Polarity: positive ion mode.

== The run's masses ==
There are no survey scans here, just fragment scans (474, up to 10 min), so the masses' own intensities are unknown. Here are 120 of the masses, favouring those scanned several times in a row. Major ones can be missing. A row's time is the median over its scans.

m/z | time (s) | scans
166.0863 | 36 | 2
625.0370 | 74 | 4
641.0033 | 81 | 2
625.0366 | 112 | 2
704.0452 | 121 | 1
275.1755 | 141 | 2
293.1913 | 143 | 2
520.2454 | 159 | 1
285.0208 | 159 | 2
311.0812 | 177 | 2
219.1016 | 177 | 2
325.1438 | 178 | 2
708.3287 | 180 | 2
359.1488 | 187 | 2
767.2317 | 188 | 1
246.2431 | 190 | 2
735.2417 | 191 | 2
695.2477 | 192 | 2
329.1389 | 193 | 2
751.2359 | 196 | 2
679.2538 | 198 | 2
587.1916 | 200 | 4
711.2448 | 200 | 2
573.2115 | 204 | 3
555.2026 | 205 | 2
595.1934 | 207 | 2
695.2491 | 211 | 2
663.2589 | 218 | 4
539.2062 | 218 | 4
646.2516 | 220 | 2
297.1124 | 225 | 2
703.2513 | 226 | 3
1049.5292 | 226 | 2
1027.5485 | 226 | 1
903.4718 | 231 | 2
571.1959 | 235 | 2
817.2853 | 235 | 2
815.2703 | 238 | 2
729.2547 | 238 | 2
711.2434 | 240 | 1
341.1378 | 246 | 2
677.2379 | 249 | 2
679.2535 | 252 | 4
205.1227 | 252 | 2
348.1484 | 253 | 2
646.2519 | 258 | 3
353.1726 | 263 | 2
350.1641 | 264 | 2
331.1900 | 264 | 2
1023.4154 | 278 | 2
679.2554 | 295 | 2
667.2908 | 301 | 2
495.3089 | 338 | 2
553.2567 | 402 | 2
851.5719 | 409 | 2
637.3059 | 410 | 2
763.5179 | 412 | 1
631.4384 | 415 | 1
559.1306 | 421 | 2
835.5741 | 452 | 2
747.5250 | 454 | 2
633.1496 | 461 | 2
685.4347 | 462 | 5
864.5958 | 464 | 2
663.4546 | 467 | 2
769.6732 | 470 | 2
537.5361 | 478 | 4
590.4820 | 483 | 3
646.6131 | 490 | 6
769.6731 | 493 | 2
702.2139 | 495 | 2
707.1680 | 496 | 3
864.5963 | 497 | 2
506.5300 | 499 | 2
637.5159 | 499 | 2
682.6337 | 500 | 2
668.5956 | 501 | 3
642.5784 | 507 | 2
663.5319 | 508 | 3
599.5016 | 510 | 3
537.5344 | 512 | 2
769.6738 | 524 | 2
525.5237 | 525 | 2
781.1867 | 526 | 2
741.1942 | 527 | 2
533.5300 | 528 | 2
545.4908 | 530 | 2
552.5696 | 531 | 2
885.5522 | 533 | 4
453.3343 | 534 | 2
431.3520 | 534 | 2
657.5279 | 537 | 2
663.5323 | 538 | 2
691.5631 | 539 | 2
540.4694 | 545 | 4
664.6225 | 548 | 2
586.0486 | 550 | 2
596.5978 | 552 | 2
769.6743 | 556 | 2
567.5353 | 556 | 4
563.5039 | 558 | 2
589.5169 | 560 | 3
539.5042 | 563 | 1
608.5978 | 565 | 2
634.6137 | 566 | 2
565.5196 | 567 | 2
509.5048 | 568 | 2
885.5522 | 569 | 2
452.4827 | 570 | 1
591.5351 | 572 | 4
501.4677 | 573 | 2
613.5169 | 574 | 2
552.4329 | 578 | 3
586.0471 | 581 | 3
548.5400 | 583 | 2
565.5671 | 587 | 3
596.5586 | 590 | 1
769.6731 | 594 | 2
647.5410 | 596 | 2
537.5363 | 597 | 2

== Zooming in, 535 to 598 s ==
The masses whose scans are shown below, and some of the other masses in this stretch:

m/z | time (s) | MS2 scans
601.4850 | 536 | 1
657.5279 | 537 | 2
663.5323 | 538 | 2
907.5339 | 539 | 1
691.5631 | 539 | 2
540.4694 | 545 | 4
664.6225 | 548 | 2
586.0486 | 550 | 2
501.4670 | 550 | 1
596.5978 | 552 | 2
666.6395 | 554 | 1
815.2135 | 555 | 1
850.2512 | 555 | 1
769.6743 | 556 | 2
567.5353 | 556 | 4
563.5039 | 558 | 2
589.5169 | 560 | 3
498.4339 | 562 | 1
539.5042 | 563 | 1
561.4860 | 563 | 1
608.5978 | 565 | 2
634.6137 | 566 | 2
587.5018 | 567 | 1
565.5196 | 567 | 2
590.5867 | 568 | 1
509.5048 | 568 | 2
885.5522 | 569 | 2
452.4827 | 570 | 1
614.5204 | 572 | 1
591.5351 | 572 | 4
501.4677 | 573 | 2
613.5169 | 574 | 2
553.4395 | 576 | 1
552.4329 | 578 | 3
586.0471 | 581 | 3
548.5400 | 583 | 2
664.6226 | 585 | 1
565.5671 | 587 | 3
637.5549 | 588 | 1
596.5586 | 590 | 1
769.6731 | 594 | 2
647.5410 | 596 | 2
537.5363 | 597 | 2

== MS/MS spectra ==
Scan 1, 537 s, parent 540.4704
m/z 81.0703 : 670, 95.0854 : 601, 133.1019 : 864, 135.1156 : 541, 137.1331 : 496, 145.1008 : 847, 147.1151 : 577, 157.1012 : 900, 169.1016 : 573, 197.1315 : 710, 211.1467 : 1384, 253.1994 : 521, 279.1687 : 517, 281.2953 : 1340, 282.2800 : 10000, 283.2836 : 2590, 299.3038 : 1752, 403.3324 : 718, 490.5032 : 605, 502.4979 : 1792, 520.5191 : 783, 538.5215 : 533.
By mass alone: 169.1016 C13H13+, 157.1012 C12H13+, 145.1008 C11H13+, 95.0854 C7H11+, 81.0703 C6H9+.

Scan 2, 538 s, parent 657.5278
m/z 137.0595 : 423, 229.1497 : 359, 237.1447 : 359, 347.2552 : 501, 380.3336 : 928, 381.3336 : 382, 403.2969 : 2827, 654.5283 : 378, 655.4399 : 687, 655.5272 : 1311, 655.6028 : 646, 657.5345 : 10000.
Tentative composition C42H71O5+. What was isolated is the M+2 isotope of that ion.

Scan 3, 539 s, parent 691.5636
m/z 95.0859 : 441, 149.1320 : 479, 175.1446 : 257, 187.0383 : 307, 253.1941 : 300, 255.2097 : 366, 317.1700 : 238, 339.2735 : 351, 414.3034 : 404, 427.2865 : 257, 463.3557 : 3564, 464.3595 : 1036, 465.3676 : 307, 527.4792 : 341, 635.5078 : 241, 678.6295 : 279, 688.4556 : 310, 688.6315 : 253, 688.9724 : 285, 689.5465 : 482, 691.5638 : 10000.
By mass alone: 149.1320 C11H17+, 95.0859 C7H11+.

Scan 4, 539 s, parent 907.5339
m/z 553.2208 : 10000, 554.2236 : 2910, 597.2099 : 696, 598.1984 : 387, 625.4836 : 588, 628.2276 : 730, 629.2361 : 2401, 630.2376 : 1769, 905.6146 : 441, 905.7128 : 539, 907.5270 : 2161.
Tentative composition C55H72N4NaO6+.
Ranked candidates for C55H72N4O6 [M+Na]+:
  12% Pheophytin-b, C=Cc1c(C)c2cc3nc(c4c5[nH]c(cc6nc(cc1[nH]2)C(C=O)=C6CC)c(C)c5C(=O)C4C(=O)OC)C(CCC(=O)OCC=C(C)CCCC(C)CCCC(C)CCCC(C)C)C3C
  88% none of these
Assigned peaks:
  907.5270 precursor
  629.2361 C35H34N4NaO6+
  597.2099 C34H30N4NaO5+
  553.2208 C33H30N4NaO3+

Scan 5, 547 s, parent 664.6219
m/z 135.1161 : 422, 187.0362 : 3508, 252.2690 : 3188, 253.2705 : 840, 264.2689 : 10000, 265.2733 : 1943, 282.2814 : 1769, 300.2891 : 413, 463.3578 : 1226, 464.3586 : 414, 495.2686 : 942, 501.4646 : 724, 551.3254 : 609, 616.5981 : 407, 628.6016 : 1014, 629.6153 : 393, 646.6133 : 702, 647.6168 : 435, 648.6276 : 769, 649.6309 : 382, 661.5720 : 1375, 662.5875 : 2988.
Tentative composition C42H82NO4+. The call may need more than this one scan.
Assigned peaks:
  646.6133 C42H80NO3+ (H2O lost)
  628.6016 C42H78NO2+ (2 H2O lost)
  300.2891 C18H38NO2+
  264.2689 C18H34N+
  252.2690 C17H34N+
  135.1161 C10H15+

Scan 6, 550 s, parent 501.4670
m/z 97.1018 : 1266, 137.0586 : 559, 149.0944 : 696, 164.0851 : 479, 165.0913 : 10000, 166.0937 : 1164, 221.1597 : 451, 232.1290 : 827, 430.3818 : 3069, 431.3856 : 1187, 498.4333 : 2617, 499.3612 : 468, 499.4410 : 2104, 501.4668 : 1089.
Tentatively Cc1c(C)c2c(c(C)c1O)CCC(C)(CCCC(C)CCCC(C)CCCC(C)CCCC(C)C)O2 or a related isomer (C34H60O2, [M+H]+). Likely class: Prenol lipids.
Ranked candidates for C34H60O2 [M+H]+:
  28% Cc1c(C)c2c(c(C)c1O)CCC(C)(CCCC(C)CCCC(C)CCCC(C)CCCC(C)C)O2
  6% Cc1c(C)c2c(c(C)c1OCCC(C)C)CCC(C)(CCCC(C)CCCC(C)CCCC(C)C)O2
  66% none of these
Assigned peaks:
  501.4668 precursor
  430.3818 C29H50O2+•
  165.0913 C10H13O2+
  97.1018 C7H13+

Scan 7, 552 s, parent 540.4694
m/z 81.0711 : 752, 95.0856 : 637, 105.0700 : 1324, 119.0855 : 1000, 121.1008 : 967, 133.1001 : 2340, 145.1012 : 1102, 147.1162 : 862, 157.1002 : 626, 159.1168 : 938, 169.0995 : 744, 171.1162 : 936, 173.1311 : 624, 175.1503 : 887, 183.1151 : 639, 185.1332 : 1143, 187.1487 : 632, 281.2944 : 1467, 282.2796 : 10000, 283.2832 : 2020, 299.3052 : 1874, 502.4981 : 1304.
By mass alone: 171.1162 C13H15+, 159.1168 C12H15+, 147.1162 C11H15+, 145.1012 C11H13+, 121.1008 C9H13+, 119.0855 C9H11+, 105.0700 C8H9+, 95.0856 C7H11+.

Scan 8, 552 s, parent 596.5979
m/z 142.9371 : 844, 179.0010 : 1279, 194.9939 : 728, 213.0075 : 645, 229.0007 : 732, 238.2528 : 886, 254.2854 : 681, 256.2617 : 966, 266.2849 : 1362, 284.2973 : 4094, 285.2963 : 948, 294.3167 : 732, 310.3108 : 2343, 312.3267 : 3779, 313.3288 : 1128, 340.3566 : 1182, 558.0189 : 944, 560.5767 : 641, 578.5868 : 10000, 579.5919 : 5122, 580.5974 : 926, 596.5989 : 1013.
A weak lead: Cer 38:0;O2, C38H77NO3, [M+H]+.
Assigned peaks:
  596.5989 precursor
  578.5868 C38H76NO2+ (H2O lost)
  560.5767 C38H74NO+ (2 H2O lost)
  340.3566 C22H46NO+
  312.3267 C20H42NO+
  310.3108 C20H40NO+
  294.3167 C20H40N+
  266.2849 C18H36N+
  238.2528 C16H32N+

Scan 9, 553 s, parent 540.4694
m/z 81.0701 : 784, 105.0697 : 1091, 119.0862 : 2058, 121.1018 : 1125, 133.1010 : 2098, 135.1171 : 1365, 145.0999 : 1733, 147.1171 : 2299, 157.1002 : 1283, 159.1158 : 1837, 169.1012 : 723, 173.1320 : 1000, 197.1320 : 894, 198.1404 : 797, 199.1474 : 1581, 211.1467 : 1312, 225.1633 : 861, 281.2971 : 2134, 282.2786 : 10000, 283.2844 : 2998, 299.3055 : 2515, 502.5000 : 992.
By mass alone: 173.1320 C13H17+, 169.1012 C13H13+, 147.1171 C11H15+, 135.1171 C10H15+, 133.1010 C10H13+, 121.1018 C9H13+, 119.0862 C9H11+, 105.0697 C8H9+, 81.0701 C6H9+.

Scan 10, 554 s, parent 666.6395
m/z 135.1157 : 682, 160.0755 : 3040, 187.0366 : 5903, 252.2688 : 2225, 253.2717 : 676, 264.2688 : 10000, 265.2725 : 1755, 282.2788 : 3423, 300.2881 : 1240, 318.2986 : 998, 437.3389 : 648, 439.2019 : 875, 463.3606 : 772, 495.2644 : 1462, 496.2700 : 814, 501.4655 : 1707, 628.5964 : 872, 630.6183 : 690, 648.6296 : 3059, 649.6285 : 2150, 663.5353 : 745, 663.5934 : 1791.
Likely the lipid Cer 42:1;O3 (C42H83NO4, [M+H]+).

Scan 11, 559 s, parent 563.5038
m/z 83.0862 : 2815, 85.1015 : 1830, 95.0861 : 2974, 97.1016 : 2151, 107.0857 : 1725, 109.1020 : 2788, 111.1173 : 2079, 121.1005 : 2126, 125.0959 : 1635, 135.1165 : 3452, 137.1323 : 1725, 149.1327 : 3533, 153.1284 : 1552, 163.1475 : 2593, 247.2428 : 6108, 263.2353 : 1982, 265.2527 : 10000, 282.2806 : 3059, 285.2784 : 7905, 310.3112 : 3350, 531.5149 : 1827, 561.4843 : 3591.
Composition C36H67O4+; not identified further.
Assigned peaks:
  285.2784 C18H37O2+
  265.2527 C18H33O+
  247.2428 C18H31+
  163.1475 C12H19+
  149.1327 C11H17+
  137.1323 C10H17+
  135.1165 C10H15+
  125.0959 C8H13O+
  121.1005 C9H13+
  111.1173 C8H15+
  109.1020 C8H13+
  107.0857 C8H11+
  97.1016 C7H13+
  95.0861 C7H11+
  85.1015 C6H13+
  83.0862 C6H11+

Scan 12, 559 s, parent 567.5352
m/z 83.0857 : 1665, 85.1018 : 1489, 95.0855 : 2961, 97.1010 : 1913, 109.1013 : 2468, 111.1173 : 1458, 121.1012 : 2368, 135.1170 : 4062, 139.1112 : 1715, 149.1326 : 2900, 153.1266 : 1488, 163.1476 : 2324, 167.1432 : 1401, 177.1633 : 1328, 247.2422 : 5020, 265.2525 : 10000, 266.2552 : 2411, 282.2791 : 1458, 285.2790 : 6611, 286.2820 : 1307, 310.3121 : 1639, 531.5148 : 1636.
Composition C36H71O4+; not identified further.
Assigned peaks:
  531.5148 C36H67O2+ (2 H2O lost)
  285.2790 C18H37O2+
  265.2525 C18H33O+
  247.2422 C18H31+
  177.1633 C13H21+
  167.1432 C11H19O+
  163.1476 C12H19+
  153.1266 C10H17O+
  149.1326 C11H17+
  139.1112 C9H15O+
  135.1170 C10H15+
  121.1012 C9H13+
  111.1173 C8H15+
  109.1013 C8H13+
  97.1010 C7H13+
  95.0855 C7H11+
  85.1018 C6H13+
  83.0857 C6H11+

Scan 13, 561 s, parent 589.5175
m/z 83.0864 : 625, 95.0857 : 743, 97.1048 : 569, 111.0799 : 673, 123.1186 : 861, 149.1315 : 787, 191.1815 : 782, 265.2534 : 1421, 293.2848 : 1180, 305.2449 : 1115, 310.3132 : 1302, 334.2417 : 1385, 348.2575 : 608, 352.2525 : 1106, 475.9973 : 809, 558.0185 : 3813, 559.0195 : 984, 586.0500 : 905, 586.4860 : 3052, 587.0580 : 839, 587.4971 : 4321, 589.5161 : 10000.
Tentative composition C36H70NaO4+. This ion alone may not settle the call.

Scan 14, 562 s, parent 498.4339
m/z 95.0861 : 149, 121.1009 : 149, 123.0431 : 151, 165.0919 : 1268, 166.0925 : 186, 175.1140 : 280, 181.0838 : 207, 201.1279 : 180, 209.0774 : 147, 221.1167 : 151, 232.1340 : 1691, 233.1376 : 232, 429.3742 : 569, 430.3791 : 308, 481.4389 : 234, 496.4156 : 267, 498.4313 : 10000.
By mass alone: 121.1009 C9H13+, 95.0861 C7H11+.

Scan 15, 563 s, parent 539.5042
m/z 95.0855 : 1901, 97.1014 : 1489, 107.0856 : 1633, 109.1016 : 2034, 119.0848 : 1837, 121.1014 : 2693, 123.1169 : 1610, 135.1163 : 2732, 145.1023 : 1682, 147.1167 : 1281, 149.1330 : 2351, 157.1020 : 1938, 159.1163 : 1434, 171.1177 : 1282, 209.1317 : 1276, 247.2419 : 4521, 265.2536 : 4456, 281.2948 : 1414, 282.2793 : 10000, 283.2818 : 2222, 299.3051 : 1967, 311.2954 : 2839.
Tentative composition C34H67O4+.
Assigned peaks:
  311.2954 C20H39O2+
  265.2536 C18H33O+
  247.2419 C18H31+
  171.1177 C13H15+
  159.1163 C12H15+
  157.1020 C12H13+
  149.1330 C11H17+
  147.1167 C11H15+
  135.1163 C10H15+
  123.1169 C9H15+
  121.1014 C9H13+
  119.0848 C9H11+
  109.1016 C8H13+
  107.0856 C8H11+
  97.1014 C7H13+
  95.0855 C7H11+

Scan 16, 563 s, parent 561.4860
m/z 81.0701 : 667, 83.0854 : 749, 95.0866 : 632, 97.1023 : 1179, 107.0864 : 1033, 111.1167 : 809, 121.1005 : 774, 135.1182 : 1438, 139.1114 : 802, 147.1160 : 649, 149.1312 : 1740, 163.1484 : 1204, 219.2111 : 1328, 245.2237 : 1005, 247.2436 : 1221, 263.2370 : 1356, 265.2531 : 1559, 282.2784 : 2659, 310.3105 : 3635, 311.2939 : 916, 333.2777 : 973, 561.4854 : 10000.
Tentative composition C36H65O4+. A better scan would help confirm this.

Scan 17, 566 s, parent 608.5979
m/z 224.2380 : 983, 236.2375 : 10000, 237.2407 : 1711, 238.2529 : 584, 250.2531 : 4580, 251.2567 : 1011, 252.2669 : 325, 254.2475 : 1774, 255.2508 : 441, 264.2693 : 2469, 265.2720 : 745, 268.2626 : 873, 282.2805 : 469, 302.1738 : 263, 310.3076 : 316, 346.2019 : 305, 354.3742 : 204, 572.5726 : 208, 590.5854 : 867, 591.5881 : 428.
A weak lead: Cer 39:1;O2, C39H77NO3, [M+H]+.
Assigned peaks:
  590.5854 C39H76NO2+ (H2O lost)
  268.2626 C17H34NO+
  264.2693 C18H34N+
  254.2475 C16H32NO+
  250.2531 C17H32N+
  238.2529 C16H32N+
  236.2375 C16H30N+
  224.2380 C15H30N+

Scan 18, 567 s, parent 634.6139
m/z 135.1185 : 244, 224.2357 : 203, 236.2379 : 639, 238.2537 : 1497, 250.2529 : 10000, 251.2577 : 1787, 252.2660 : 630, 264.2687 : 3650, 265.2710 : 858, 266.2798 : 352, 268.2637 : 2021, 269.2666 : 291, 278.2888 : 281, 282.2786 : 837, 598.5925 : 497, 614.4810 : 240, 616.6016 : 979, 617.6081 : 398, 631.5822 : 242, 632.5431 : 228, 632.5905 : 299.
Cer 41:2;O2, C41H79NO3, [M+H]+; ceramide by its class-specific fragments.
Assigned peaks:
  616.6016 C41H78NO2+ (H2O lost)
  598.5925 C41H76NO+ (2 H2O lost)
  282.2786 C18H36NO+
  268.2637 C17H34NO+
  264.2687 C18H34N+
  250.2529 C17H32N+
  238.2537 C16H32N+
  236.2379 C16H30N+

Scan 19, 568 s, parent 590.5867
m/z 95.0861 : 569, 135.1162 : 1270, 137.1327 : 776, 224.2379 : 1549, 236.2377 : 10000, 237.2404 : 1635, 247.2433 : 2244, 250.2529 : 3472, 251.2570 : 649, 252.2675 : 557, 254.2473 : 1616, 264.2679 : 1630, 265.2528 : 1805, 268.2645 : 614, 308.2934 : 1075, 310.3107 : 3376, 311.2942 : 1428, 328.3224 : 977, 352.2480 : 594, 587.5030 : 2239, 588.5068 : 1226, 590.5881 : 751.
Elutes with scan 17, and the two masses fit one molecule, C39H77NO3, as [M+H]+ there and [M+H-H2O]+ here. The ion is then C39H76NO2+.
Assigned peaks:
  590.5881 precursor
  311.2942 C20H39O2+
  310.3107 C20H40NO+
  308.2934 C20H38NO+
  268.2645 C17H34NO+
  265.2528 C18H33O+
  264.2679 C18H34N+
  254.2473 C16H32NO+
  252.2675 C17H34N+
  250.2529 C17H32N+
  236.2377 C16H30N+
  224.2379 C15H30N+
  137.1327 C10H17+
  135.1162 C10H15+
  95.0861 C7H11+

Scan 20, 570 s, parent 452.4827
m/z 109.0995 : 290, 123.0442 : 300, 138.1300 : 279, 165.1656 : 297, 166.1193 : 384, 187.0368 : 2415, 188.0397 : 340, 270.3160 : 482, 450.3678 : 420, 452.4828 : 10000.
Tentative composition C30H62NO+.

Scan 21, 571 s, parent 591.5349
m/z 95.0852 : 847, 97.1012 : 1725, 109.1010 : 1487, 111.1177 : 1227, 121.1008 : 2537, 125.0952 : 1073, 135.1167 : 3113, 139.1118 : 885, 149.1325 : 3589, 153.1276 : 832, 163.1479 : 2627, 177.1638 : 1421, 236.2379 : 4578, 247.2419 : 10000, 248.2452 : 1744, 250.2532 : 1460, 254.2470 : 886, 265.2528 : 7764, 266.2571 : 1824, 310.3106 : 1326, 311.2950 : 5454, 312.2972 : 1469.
Composition C38H71O4+; not identified further.
Assigned peaks:
  311.2950 C20H39O2+
  265.2528 C18H33O+
  247.2419 C18H31+
  177.1638 C13H21+
  163.1479 C12H19+
  153.1276 C10H17O+
  149.1325 C11H17+
  139.1118 C9H15O+
  135.1167 C10H15+
  125.0952 C8H13O+
  121.1008 C9H13+
  111.1177 C8H15+
  109.1010 C8H13+
  97.1012 C7H13+
  95.0852 C7H11+

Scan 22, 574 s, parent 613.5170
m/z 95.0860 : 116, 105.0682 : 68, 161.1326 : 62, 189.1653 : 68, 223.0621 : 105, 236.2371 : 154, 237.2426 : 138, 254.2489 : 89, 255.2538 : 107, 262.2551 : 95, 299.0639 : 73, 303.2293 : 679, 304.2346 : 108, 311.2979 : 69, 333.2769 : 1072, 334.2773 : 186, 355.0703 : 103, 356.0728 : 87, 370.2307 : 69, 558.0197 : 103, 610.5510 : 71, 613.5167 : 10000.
Tentative composition C38H70NaO4+.
Assigned peaks:
  613.5167 precursor
  333.2769 C20H38NaO2+
  303.2293 C18H32NaO2+
  161.1326 C12H17+
  95.0860 C7H11+

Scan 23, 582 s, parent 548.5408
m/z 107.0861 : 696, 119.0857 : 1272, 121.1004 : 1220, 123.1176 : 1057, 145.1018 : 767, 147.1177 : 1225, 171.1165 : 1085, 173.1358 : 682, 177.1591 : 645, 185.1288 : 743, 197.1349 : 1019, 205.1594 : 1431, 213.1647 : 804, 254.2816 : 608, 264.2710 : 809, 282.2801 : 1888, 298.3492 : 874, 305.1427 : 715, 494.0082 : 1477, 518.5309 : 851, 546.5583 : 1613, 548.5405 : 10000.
Tentative composition C36H70NO2+.

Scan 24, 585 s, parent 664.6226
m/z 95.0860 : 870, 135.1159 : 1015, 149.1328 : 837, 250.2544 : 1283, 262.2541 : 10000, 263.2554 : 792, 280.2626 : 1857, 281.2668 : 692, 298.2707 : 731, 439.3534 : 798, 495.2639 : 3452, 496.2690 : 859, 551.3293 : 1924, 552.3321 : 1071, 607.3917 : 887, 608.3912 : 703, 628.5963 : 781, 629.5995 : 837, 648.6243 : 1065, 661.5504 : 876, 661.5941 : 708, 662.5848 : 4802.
Tentative composition C42H82NO4+.

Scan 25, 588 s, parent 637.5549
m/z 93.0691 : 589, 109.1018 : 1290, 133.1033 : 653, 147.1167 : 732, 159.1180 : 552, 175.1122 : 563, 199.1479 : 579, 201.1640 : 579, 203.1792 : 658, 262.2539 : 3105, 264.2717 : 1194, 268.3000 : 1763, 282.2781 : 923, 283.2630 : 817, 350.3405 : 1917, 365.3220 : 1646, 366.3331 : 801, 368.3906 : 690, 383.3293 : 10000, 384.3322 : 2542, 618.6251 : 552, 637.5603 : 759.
By mass alone: 147.1167 C11H15+, 109.1018 C8H13+.

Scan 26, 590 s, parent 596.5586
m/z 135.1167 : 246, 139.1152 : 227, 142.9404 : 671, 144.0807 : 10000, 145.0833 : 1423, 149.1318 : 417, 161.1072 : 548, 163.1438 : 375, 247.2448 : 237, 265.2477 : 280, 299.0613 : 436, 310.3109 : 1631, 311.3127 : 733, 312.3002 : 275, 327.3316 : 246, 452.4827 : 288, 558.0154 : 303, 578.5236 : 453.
By mass alone: 161.1072 C10H13N2+, 144.0807 C10H10N+.

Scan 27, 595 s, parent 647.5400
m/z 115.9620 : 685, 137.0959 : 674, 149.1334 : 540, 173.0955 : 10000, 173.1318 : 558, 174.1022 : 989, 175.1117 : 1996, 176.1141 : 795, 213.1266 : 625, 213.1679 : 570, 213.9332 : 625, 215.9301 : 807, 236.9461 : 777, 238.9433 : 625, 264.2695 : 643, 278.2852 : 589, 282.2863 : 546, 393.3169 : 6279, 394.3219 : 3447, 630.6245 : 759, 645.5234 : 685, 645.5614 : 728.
Tentative composition C44H71O3+.
Assigned peaks:
  394.3219 C28H42O+•
  393.3169 C28H41O+
  213.1266 C15H17O+
  175.1117 C12H15O+
  173.1318 C13H17+
  173.0955 C12H13O+
  149.1334 C11H17+
  137.0959 C9H13O+

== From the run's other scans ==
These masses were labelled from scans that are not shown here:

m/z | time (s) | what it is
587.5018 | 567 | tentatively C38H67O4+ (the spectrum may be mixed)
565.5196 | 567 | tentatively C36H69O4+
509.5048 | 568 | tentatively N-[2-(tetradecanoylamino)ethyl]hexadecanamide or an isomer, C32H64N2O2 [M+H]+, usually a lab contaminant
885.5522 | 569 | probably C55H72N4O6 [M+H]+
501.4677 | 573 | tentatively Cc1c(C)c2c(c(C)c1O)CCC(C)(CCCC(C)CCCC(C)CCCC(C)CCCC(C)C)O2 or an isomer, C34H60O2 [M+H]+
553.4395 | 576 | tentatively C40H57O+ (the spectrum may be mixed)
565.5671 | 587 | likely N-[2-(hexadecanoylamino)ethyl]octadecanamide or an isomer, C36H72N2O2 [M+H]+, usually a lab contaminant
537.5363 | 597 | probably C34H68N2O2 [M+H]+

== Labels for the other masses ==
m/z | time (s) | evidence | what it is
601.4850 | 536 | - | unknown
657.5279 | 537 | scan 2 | perhaps an isotope peak of C42H71O5+
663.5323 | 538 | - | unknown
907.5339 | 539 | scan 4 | tentatively C55H72N4NaO6+
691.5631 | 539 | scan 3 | unknown
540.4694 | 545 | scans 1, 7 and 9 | unknown
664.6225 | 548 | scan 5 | tentatively C42H82NO4+
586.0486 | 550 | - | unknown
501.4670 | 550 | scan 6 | tentatively Cc1c(C)c2c(c(C)c1O)CCC(C)(CCCC(C)CCCC(C)CCCC(C)CCCC(C)C)O2 or an isomer, C34H60O2 [M+H]+
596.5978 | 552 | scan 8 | tentatively Cer 38:0;O2, C38H77NO3 [M+H]+
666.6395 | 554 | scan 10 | likely Cer 42:1;O3, C42H83NO4 [M+H]+
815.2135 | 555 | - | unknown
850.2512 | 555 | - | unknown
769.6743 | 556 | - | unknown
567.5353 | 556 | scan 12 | C36H71O4+
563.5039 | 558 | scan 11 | C36H67O4+
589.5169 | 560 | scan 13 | tentatively C36H70NaO4+
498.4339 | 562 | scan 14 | unknown
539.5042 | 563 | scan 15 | tentatively C34H67O4+
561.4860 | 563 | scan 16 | tentatively C36H65O4+
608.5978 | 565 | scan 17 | tentatively Cer 39:1;O2, C39H77NO3 [M+H]+
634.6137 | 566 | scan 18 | Cer 41:2;O2, C41H79NO3 [M+H]+
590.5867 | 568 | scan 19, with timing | probably [M+H-H2O]+ of the molecule that gives 608.5978 (tentatively Cer 39:1;O2)
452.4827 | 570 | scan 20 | tentatively C30H62NO+
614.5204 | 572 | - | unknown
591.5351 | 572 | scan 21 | C38H71O4+
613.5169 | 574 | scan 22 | tentatively C38H70NaO4+
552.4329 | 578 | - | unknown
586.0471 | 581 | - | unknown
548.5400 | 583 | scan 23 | tentatively C36H70NO2+
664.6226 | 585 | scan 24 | tentatively C42H82NO4+
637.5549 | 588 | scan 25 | unknown
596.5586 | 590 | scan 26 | unknown
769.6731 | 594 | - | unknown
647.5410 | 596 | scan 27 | tentatively C44H71O3+

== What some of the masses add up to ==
- At 565 s, 2 masses probably come from one molecule, tentatively Cer 39:1;O2 (C39H77NO3): 608.5978 [M+H]+ and 590.5867 [M+H-H2O]+.